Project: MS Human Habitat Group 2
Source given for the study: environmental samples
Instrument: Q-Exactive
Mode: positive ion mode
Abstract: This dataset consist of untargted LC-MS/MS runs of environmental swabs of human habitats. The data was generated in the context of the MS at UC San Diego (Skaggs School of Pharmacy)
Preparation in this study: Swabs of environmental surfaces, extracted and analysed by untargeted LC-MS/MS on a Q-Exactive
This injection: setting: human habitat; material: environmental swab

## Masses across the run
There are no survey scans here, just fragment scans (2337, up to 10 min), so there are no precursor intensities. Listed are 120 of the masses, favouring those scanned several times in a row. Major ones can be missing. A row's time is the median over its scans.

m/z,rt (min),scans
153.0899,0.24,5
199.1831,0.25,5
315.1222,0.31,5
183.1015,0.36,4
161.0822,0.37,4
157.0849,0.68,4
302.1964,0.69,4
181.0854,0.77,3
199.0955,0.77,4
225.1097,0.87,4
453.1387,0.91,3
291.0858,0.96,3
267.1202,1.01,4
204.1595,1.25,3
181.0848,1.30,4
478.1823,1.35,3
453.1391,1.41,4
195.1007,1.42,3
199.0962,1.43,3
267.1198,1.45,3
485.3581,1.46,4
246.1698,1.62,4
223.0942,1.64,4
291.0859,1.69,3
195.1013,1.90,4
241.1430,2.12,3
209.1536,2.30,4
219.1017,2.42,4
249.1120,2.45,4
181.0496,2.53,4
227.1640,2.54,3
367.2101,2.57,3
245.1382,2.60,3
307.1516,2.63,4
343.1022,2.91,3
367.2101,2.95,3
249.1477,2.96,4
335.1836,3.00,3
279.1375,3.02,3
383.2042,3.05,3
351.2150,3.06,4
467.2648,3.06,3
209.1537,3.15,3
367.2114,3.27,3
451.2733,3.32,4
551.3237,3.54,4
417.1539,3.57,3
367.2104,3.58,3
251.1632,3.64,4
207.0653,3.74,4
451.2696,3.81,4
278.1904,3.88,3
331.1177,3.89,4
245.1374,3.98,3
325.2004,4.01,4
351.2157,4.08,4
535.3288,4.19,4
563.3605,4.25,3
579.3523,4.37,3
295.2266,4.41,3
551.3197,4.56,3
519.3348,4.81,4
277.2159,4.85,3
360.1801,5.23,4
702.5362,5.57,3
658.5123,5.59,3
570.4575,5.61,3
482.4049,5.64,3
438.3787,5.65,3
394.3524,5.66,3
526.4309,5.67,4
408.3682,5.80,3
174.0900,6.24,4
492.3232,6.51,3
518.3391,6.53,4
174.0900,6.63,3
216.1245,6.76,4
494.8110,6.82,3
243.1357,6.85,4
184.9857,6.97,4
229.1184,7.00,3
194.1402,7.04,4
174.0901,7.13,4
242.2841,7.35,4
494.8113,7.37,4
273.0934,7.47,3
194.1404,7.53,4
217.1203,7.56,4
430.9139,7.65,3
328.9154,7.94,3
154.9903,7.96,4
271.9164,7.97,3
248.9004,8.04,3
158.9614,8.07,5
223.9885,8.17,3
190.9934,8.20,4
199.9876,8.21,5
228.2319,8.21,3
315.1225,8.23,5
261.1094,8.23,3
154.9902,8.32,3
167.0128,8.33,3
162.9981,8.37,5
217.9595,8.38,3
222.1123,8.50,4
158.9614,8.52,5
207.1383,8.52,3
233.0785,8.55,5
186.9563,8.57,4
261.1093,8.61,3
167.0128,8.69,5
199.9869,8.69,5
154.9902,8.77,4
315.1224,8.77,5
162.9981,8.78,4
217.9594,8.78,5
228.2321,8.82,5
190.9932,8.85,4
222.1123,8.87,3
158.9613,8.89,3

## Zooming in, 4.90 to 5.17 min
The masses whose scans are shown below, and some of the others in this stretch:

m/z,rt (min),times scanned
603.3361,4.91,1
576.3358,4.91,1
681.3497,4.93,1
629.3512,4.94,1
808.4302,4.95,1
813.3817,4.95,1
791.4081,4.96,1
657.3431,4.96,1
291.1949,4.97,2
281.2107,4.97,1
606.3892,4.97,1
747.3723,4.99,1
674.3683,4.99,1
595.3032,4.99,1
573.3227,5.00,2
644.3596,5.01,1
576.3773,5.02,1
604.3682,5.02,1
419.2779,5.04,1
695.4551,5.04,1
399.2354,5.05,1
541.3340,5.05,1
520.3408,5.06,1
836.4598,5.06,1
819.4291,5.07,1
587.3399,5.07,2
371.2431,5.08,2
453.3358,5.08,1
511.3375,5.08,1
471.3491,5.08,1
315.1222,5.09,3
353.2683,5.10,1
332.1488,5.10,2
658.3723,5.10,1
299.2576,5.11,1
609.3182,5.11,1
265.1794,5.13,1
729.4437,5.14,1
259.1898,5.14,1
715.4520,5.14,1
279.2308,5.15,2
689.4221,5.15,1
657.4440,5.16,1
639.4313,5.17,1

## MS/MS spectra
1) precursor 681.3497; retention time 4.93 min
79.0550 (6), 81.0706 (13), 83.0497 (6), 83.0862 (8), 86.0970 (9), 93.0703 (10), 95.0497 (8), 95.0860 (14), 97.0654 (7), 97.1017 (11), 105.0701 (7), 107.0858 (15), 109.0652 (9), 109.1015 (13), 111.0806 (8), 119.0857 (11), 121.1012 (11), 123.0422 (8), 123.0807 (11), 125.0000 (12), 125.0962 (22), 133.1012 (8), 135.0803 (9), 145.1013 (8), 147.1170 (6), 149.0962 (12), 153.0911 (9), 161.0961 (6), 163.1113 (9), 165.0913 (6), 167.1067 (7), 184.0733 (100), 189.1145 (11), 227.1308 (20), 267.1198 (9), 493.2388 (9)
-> Low-mass fragments fit 147.1170 C11H15+, 145.1013 C11H13+, 133.1012 C10H13+, 119.0857 C9H11+, 111.0806 C7H11O+, 109.1015 C8H13+, 109.0652 C7H9O+, 107.0858 C8H11+, 105.0701 C8H9+, 97.1017 C7H13+, 97.0654 C6H9O+, 95.0860 C7H11+, 95.0497 C6H7O+, 93.0703 C7H9+, 86.0970 C5H12N+, 83.0862 C6H11+, 83.0497 C5H7O+, 81.0706 C6H9+, 79.0550 C6H7+.

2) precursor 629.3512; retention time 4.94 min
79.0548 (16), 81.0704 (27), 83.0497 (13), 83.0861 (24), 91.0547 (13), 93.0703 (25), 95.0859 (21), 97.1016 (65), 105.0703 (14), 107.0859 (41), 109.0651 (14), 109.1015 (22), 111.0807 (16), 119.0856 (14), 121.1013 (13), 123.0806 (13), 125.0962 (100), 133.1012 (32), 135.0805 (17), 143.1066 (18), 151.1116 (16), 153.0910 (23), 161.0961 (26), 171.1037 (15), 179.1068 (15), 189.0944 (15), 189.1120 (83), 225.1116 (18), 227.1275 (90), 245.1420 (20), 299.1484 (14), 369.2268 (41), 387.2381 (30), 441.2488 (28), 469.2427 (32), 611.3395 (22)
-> Ranked ion formulas (unconfirmed): C32H53O12+, score 0.72; C30H54NaO12+, score 0.12. If right, neutral C32H52O12, [M+H]+. If C32H53O12+: assigned ions: 469.2427 C24H37O9+, 441.2488 C23H37O8+, 387.2381 C20H35O7+, 369.2268 C20H33O6+, 299.1484 C15H23O6+, 227.1275 C12H19O4+, 225.1116 C12H17O4+, 189.1120 C9H17O4+, 179.1068 C11H15O2+, 161.0961 C11H13O+, 153.0910 C9H13O2+, 151.1116 C10H15O+, 143.1066 C8H15O2+, 133.1012 C10H13+, 119.0856 C9H11+, 111.0807 C7H11O+, 109.1015 C8H13+, 109.0651 C7H9O+, 107.0859 C8H11+, 105.0703 C8H9+, 97.1016 C7H13+, 95.0859 C7H11+, 93.0703 C7H9+, 91.0547 C7H7+, 83.0861 C6H11+, 83.0497 C5H7O+, 81.0704 C6H9+, 79.0548 C6H7+.

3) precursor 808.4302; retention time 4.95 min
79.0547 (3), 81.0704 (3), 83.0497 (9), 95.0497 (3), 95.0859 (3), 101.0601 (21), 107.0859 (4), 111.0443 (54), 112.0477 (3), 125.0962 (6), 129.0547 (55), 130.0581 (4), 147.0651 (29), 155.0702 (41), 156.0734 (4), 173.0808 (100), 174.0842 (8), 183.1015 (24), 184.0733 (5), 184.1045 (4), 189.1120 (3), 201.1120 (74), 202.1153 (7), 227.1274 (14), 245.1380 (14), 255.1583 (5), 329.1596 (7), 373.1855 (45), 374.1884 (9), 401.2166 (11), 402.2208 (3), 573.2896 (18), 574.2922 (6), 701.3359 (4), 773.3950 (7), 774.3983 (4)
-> C38H66NO17+; most likely C38H62O17 as [M+NH4]+. No structure assigned. Confidence 0.78.
Assigned peaks: 83.0497: C5H7O+; 101.0601: C5H9O2+; 107.0859: C8H11+; 111.0443: C6H7O2+; 129.0547: C6H9O3+; 147.0651: C6H11O4+; 155.0702: C8H11O3+; 173.0808: C8H13O4+; 183.1015: C10H15O3+; 201.1120: C10H17O4+; 227.1274: C12H19O4+; 245.1380: C12H21O5+; 255.1583: C14H23O4+; 329.1596: C16H25O7+; 373.1855: C18H29O8+; 401.2166: C20H33O8+; 573.2896: C28H45O12+; 773.3950: C38H61O16+ (H2O + NH3 lost)

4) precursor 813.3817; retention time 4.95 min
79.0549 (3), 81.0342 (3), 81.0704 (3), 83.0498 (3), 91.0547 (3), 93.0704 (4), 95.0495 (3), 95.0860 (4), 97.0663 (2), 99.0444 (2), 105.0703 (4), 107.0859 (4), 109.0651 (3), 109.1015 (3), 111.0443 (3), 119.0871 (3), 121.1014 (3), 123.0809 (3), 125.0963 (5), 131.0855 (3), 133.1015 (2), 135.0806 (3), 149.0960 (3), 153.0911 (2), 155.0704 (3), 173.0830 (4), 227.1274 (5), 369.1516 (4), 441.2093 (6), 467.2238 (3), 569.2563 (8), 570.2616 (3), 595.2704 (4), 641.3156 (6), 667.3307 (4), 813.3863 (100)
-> Low-mass fragments fit 155.0704 C8H11O3+, 133.1015 C10H13+, 131.0855 C10H11+, 111.0443 C6H7O2+, 109.1015 C8H13+, 109.0651 C7H9O+, 107.0859 C8H11+, 105.0703 C8H9+, 99.0444 C5H7O2+, 95.0860 C7H11+, 95.0495 C6H7O+, 93.0704 C7H9+, 91.0547 C7H7+, 83.0498 C5H7O+, 81.0704 C6H9+, 81.0342 C5H5O+, 79.0549 C6H7+. Often a marker: 91.0547 (benzyl or tropylium); isomers are possible.

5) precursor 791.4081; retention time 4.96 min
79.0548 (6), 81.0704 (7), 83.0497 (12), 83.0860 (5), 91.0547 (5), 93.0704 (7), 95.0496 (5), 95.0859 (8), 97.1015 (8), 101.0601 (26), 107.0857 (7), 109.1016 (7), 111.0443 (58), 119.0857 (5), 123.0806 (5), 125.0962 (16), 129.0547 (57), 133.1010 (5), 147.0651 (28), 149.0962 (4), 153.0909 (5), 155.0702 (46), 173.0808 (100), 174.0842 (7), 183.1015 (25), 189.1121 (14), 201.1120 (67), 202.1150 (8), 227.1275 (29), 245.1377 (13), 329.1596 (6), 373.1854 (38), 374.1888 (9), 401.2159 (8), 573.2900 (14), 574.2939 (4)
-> C38H63O17+; most likely C38H62O17 as [M+H]+. No structure assigned. Confidence 0.77.
Assigned peaks: 79.0548: C6H7+; 81.0704: C6H9+; 83.0497: C5H7O+; 83.0860: C6H11+; 91.0547: C7H7+; 93.0704: C7H9+; 95.0496: C6H7O+; 95.0859: C7H11+; 97.1015: C7H13+; 101.0601: C5H9O2+; 107.0857: C8H11+; 109.1016: C8H13+; 111.0443: C6H7O2+; 119.0857: C9H11+; 129.0547: C6H9O3+; 133.1010: C10H13+; 147.0651: C6H11O4+; 153.0909: C9H13O2+; 155.0702: C8H11O3+; 173.0808: C8H13O4+; 183.1015: C10H15O3+; 189.1121: C9H17O4+; 201.1120: C10H17O4+; 227.1275: C12H19O4+; 245.1377: C12H21O5+; 329.1596: C16H25O7+; 373.1854: C18H29O8+; 401.2159: C20H33O8+; 573.2900: C28H45O12+

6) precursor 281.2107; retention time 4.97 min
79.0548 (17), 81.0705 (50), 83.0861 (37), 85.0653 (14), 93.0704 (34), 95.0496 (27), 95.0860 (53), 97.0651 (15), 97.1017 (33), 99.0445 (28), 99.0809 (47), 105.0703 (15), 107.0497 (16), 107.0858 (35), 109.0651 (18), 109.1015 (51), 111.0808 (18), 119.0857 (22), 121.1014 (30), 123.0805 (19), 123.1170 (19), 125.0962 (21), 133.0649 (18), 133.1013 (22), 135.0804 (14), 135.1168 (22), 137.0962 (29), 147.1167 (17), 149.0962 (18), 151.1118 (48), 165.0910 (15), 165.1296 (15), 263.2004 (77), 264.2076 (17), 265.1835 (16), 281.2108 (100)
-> C17H29O3+; most likely C17H28O3 as [M+H]+. No structure assigned. Confidence 0.97.
Assigned peaks: 79.0548: C6H7+; 81.0705: C6H9+; 83.0861: C6H11+ (C11H18O3 lost); 85.0653: C5H9O+ (C12H20O2 lost); 93.0704: C7H9+ (C10H20O3 lost); 95.0496: C6H7O+ (C11H22O2 lost); 95.0860: C7H11+ (C10H18O3 lost); 97.0651: C6H9O+ (C11H20O2 lost); 97.1017: C7H13+ (C10H16O3 lost); 99.0445: C5H7O2+ (C12H22O lost); 99.0809: C6H11O+ (C11H18O2 lost); 105.0703: C8H9+ (C9H20O3 lost); 107.0497: C7H7O+ (C10H22O2 lost); 107.0858: C8H11+ (C9H18O3 lost); 109.0651: C7H9O+ (C10H20O2 lost); 109.1015: C8H13+ (C9H16O3 lost); 111.0808: C7H11O+ (C10H18O2 lost); 119.0857: C9H11+ (C8H18O3 lost); 123.1170: C9H15+ (C8H14O3 lost); 133.0649: C9H9O+; 133.1013: C10H13+ (C7H16O3 lost); 135.1168: C10H15+ (C7H14O3 lost); 137.0962: C9H13O+ (C8H16O2 lost); 147.1167: C11H15+ (C6H14O3 lost); 151.1118: C10H15O+ (C7H14O2 lost); 165.0910: C10H13O2+ (C7H16O lost); 263.2004: C17H27O2+ (H2O lost); 264.2076: C17H28O2+•; 281.2108: precursor

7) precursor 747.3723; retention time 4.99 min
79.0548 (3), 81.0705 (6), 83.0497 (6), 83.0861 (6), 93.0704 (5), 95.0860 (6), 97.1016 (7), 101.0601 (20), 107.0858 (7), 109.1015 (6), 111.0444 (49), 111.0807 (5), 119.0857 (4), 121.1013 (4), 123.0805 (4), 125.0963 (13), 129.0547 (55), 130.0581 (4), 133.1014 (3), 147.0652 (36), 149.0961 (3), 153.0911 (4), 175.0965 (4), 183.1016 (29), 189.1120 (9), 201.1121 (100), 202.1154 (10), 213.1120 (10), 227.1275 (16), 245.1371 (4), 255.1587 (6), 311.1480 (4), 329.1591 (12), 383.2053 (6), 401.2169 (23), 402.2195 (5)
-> Low-mass fragments fit 129.0547 C6H9O3+, 111.0807 C7H11O+, 111.0444 C6H7O2+, 109.1015 C8H13+, 107.0858 C8H11+, 101.0601 C5H9O2+, 97.1016 C7H13+, 95.0860 C7H11+, 83.0861 C6H11+, 83.0497 C5H7O+, 81.0705 C6H9+. Ranked ion formulas (unconfirmed): C43H55O11+, score 0.46.

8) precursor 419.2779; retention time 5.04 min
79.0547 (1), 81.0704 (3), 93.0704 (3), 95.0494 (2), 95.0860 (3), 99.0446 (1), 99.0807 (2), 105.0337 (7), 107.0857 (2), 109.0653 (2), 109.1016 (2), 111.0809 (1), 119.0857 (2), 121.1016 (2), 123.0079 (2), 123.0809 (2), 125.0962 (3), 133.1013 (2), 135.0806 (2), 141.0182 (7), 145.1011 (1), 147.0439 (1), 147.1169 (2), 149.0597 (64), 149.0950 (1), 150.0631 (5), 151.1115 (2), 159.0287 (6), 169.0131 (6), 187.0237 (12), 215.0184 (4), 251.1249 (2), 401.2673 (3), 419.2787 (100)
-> Ranked ion formulas (unconfirmed): C25H39O5+, score 0.88. If C25H39O5+: peaks explained: 401.2673 C25H37O4+, 169.0131 C7H5O5+, 159.0287 C6H7O5+, 149.0597 C9H9O2+, 141.0182 C6H5O4+, 105.0337 C7H5O+, 95.0860 C7H11+, 93.0704 C7H9+, 81.0704 C6H9+.

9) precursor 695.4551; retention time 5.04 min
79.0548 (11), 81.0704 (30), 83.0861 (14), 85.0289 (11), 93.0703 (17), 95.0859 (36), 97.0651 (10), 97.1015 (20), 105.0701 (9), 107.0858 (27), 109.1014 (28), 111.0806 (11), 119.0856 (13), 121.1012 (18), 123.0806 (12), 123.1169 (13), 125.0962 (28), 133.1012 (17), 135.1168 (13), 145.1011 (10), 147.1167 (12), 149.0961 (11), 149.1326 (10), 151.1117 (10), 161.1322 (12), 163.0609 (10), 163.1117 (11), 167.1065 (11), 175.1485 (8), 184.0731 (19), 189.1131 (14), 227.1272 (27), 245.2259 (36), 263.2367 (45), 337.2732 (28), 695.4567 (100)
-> Low-mass fragments fit 161.1322 C12H17+, 149.1326 C11H17+, 147.1167 C11H15+, 145.1011 C11H13+, 135.1168 C10H15+, 133.1012 C10H13+, 123.1169 C9H15+, 119.0856 C9H11+, 111.0806 C7H11O+, 109.1014 C8H13+, 107.0858 C8H11+, 105.0701 C8H9+, 97.1015 C7H13+, 97.0651 C6H9O+, 95.0859 C7H11+, 93.0703 C7H9+, 85.0289 C4H5O2+, 83.0861 C6H11+, 81.0704 C6H9+, 79.0548 C6H7+.

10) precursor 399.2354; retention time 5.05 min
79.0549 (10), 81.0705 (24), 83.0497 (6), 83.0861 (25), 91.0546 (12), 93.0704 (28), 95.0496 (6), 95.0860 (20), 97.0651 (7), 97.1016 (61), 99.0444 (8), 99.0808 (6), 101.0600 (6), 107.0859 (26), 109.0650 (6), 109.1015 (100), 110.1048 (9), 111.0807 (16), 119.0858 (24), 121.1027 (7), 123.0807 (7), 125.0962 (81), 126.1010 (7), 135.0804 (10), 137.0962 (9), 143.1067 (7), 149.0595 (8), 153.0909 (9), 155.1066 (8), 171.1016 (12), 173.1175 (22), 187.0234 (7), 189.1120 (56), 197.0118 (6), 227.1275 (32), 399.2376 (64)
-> The ion is C21H35O7+. May be an in-source fragment. Confidence 0.94.
Assigned peaks: 79.0549: C6H7+; 81.0705: C6H9+; 83.0497: C5H7O+; 83.0861: C6H11+; 91.0546: C7H7+; 93.0704: C7H9+; 95.0496: C6H7O+; 95.0860: C7H11+; 97.0651: C6H9O+; 97.1016: C7H13+; 99.0444: C5H7O2+; 99.0808: C6H11O+; 101.0600: C5H9O2+; 107.0859: C8H11+; 109.0650: C7H9O+; 109.1015: C8H13+; 111.0807: C7H11O+; 119.0858: C9H11+; 137.0962: C9H13O+; 143.1067: C8H15O2+; 149.0595: C9H9O2+; 153.0909: C9H13O2+; 155.1066: C9H15O2+; 171.1016: C9H15O3+; 173.1175: C9H17O3+; 187.0234: C7H7O6+; 189.1120: C9H17O4+; 227.1275: C12H19O4+ (C9H16O3 lost); 399.2376: precursor

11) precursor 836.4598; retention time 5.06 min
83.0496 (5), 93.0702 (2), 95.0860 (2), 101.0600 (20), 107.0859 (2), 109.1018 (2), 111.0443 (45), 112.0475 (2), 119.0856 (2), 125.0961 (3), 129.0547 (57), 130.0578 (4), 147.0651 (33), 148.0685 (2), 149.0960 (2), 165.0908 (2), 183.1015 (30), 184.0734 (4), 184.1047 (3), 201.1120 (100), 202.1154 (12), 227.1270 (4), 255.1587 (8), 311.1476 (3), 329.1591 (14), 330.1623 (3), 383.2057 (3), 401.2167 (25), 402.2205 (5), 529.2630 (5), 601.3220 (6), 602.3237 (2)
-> C40H70NO17+; most likely C40H66O17 as [M+NH4]+. No structure assigned. Confidence 0.80.
Assigned peaks: 83.0496: C5H7O+; 101.0600: C5H9O2+; 111.0443: C6H7O2+; 129.0547: C6H9O3+; 147.0651: C6H11O4+; 183.1015: C10H15O3+; 201.1120: C10H17O4+; 255.1587: C14H23O4+; 329.1591: C16H25O7+; 401.2167: C20H33O8+; 529.2630: C26H41O11+; 601.3220: C30H49O12+
Candidates for C40H66O17 [M+NH4]+, with the chance of each: O=C(O)CCCCC(=O)OCCCCOC(=O)CCCCC(=O)OCCCCOC(=O)CCCCC(=O)OCCCCOC(=O)CCCCC(=O)OCCCCO (in silico), p=20%; something else, p=80%

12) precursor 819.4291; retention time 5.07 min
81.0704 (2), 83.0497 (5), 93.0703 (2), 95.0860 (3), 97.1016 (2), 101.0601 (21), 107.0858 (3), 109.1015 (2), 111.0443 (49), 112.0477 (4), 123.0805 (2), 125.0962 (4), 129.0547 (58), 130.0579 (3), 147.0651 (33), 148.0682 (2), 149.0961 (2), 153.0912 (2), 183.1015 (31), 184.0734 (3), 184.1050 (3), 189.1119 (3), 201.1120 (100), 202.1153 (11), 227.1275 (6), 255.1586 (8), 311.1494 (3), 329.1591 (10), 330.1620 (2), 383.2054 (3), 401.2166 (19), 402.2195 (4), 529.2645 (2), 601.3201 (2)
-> Low-mass fragments fit 129.0547 C6H9O3+, 111.0443 C6H7O2+, 101.0601 C5H9O2+, 83.0497 C5H7O+.

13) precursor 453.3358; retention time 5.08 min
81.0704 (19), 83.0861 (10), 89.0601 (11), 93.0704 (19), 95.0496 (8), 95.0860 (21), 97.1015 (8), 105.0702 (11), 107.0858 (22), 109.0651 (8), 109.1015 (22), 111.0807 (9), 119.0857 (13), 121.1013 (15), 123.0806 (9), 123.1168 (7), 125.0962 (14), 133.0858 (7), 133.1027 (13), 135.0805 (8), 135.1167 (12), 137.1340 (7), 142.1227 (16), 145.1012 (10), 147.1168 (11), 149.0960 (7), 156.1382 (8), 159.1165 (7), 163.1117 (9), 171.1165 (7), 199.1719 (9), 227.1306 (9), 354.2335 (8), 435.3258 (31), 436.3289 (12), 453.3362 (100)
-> The ion is C30H45O3+. Confidence 1.00.
Assigned peaks: 81.0704: C6H9+; 83.0861: C6H11+; 93.0704: C7H9+; 95.0496: C6H7O+; 95.0860: C7H11+; 97.1015: C7H13+; 105.0702: C8H9+; 107.0858: C8H11+; 109.0651: C7H9O+; 109.1015: C8H13+; 111.0807: C7H11O+; 119.0857: C9H11+; 123.1168: C9H15+; 135.1167: C10H15+; 145.1012: C11H13+; 147.1168: C11H15+; 159.1165: C12H15+; 163.1117: C11H15O+; 171.1165: C13H15+; 435.3258: C30H43O2+ (H2O lost); 453.3362: precursor

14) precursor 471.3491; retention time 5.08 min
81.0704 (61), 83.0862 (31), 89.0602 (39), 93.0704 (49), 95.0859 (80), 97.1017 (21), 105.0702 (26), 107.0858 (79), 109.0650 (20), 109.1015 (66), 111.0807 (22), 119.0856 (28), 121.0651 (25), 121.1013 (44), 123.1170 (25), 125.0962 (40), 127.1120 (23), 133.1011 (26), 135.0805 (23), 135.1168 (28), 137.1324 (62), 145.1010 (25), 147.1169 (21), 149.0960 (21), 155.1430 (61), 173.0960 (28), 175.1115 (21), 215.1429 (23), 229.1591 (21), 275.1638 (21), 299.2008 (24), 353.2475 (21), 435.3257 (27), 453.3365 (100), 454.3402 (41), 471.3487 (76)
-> C30H47O4+; most likely C30H46O4 as [M+H]+. No structure assigned. Confidence 0.82.
Assigned peaks: 81.0704: C6H9+; 83.0862: C6H11+; 93.0704: C7H9+; 95.0859: C7H11+; 97.1017: C7H13+; 105.0702: C8H9+; 107.0858: C8H11+; 109.0650: C7H9O+; 109.1015: C8H13+; 111.0807: C7H11O+; 119.0856: C9H11+; 121.0651: C8H9O+; 123.1170: C9H15+; 127.1120: C8H15O+; 133.1011: C10H13+; 135.1168: C10H15+; 137.1324: C10H17+; 145.1010: C11H13+; 147.1169: C11H15+; 155.1430: C10H19O+; 173.0960: C12H13O+; 175.1115: C12H15O+; 215.1429: C15H19O+; 229.1591: C16H21O+; 275.1638: C17H23O3+ (C13H24O lost); 299.2008: C20H27O2+ (C10H20O2 lost); 353.2475: C24H33O2+ (C6H14O2 lost); 435.3257: C30H43O2+ (2 H2O lost); 453.3365: C30H45O3+ (H2O lost); 471.3487: precursor
Candidates for C30H46O4 [M+H]+, with the chance of each: CC(C)C(=O)CCC(C)C1CCC2(C)C3=C(C(=O)CC12C)C1(C)CCC(O)C(C)(C)C1CC3=O, p=11%; 11-Keto-beta-boswellic acid, CC1CCC2(C)CCC3(C)C(=CC(=O)C4C5(C)CCC(O)C(C)(C(=O)O)C5CCC43C)C2C1C, p=4%; something else, p=85%

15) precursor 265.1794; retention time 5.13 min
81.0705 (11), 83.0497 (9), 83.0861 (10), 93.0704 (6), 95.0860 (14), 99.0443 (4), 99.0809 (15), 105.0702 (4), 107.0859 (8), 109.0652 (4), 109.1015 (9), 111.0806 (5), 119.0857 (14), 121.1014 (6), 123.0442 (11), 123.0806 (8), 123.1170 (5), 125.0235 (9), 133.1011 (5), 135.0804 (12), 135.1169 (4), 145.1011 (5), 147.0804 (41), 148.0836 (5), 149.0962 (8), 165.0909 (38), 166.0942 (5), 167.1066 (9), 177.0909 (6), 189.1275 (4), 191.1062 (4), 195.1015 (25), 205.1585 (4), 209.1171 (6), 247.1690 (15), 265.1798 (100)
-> The ion is C16H25O3+. Confidence 1.00.
Assigned peaks: 81.0705: C6H9+ (C10H16O3 lost); 83.0497: C5H7O+ (C11H18O2 lost); 83.0861: C6H11+ (C10H14O3 lost); 93.0704: C7H9+ (C9H16O3 lost); 95.0860: C7H11+ (C9H14O3 lost); 99.0443: C5H7O2+ (C11H18O lost); 99.0809: C6H11O+ (C10H14O2 lost); 105.0702: C8H9+ (C8H16O3 lost); 107.0859: C8H11+ (C8H14O3 lost); 109.0652: C7H9O+ (C9H16O2 lost); 109.1015: C8H13+ (C8H12O3 lost); 111.0806: C7H11O+ (C9H14O2 lost); 119.0857: C9H11+ (C7H14O3 lost); 123.0442: C7H7O2+ (C9H18O lost); 123.1170: C9H15+ (C7H10O3 lost); 125.0235: C6H5O3+ (C10H20 lost); 133.1011: C10H13+ (C6H12O3 lost); 135.1169: C10H15+ (C6H10O3 lost); 145.1011: C11H13+ (C5H12O3 lost); 147.0804: C10H11O+ (C6H14O2 lost); 165.0909: C10H13O2+ (C6H12O lost); 167.1066: C10H15O2+ (C6H10O lost); 177.0909: C11H13O2+ (C5H12O lost); 189.1275: C13H17O+ (C3H8O2 lost); 191.1062: C12H15O2+ (C4H10O lost); 195.1015: C11H15O3+ (C5H10 lost); 205.1585: C14H21O+ (C2H4O2 lost); 209.1171: C12H17O3+ (C4H8 lost); 247.1690: C16H23O2+ (H2O lost); 265.1798: precursor

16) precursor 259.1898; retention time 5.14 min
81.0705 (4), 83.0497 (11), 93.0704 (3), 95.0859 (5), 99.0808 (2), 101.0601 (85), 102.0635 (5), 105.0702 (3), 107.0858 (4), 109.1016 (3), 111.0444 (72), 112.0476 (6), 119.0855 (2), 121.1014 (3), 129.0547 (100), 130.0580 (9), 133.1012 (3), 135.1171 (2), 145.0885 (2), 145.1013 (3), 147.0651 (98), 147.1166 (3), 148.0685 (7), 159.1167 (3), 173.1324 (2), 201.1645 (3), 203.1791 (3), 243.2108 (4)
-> C14H26O4, [M+H]+: dibutyladipate or an isomer (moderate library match). CCCCOC(=O)CCCCC(=O)OCCCC.
Assigned peaks: 83.0497: C5H7O+ (C9H20O3 lost); 101.0601: C5H9O2+ (C9H18O2 lost); 111.0444: C6H7O2+; 129.0547: C6H9O3+ (C8H18O lost); 147.0651: C6H11O4+ (C8H16 lost)

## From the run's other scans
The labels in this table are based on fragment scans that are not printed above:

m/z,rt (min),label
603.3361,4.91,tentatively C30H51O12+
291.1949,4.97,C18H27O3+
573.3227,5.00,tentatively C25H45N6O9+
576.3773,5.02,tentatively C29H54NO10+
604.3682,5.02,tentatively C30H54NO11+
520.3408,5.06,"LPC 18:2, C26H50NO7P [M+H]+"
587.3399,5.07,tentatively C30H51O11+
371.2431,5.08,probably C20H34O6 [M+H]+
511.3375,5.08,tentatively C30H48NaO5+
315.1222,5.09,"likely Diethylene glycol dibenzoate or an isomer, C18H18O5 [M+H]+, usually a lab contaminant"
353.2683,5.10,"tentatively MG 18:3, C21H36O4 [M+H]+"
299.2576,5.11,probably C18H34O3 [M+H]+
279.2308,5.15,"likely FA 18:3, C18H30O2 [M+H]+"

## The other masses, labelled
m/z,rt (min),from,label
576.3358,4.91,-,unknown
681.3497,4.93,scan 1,unknown
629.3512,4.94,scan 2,unknown
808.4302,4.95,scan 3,probably C38H62O17 [M+NH4]+
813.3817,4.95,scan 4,unknown
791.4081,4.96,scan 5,probably C38H62O17 [M+H]+
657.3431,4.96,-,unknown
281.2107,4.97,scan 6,probably C17H28O3 [M+H]+
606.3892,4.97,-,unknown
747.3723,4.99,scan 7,unknown
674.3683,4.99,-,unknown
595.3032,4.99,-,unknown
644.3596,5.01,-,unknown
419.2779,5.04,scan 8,unknown
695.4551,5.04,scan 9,unknown
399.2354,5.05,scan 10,C21H35O7+
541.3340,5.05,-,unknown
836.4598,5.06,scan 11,probably C40H66O17 [M+NH4]+
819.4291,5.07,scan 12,unknown
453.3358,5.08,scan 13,C30H45O3+
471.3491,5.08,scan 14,probably C30H46O4 [M+H]+
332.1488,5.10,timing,"probably [M+NH4]+ of the molecule that gives 315.1222 (likely Diethylene glycol dibenzoate or an isomer), usually a lab contaminant"
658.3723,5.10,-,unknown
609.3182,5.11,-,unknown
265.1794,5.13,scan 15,C16H25O3+
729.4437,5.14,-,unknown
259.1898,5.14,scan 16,"tentatively dibutyladipate or an isomer, C14H26O4 [M+H]+, usually a lab contaminant"
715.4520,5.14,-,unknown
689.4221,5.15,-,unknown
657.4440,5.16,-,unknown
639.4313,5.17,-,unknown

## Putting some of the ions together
- At 5.09 min, 2 masses probably come from one molecule, likely Diethylene glycol dibenzoate or an isomer (C18H18O5), usually a lab contaminant: 315.1222 [M+H]+ and 332.1488 [M+NH4]+.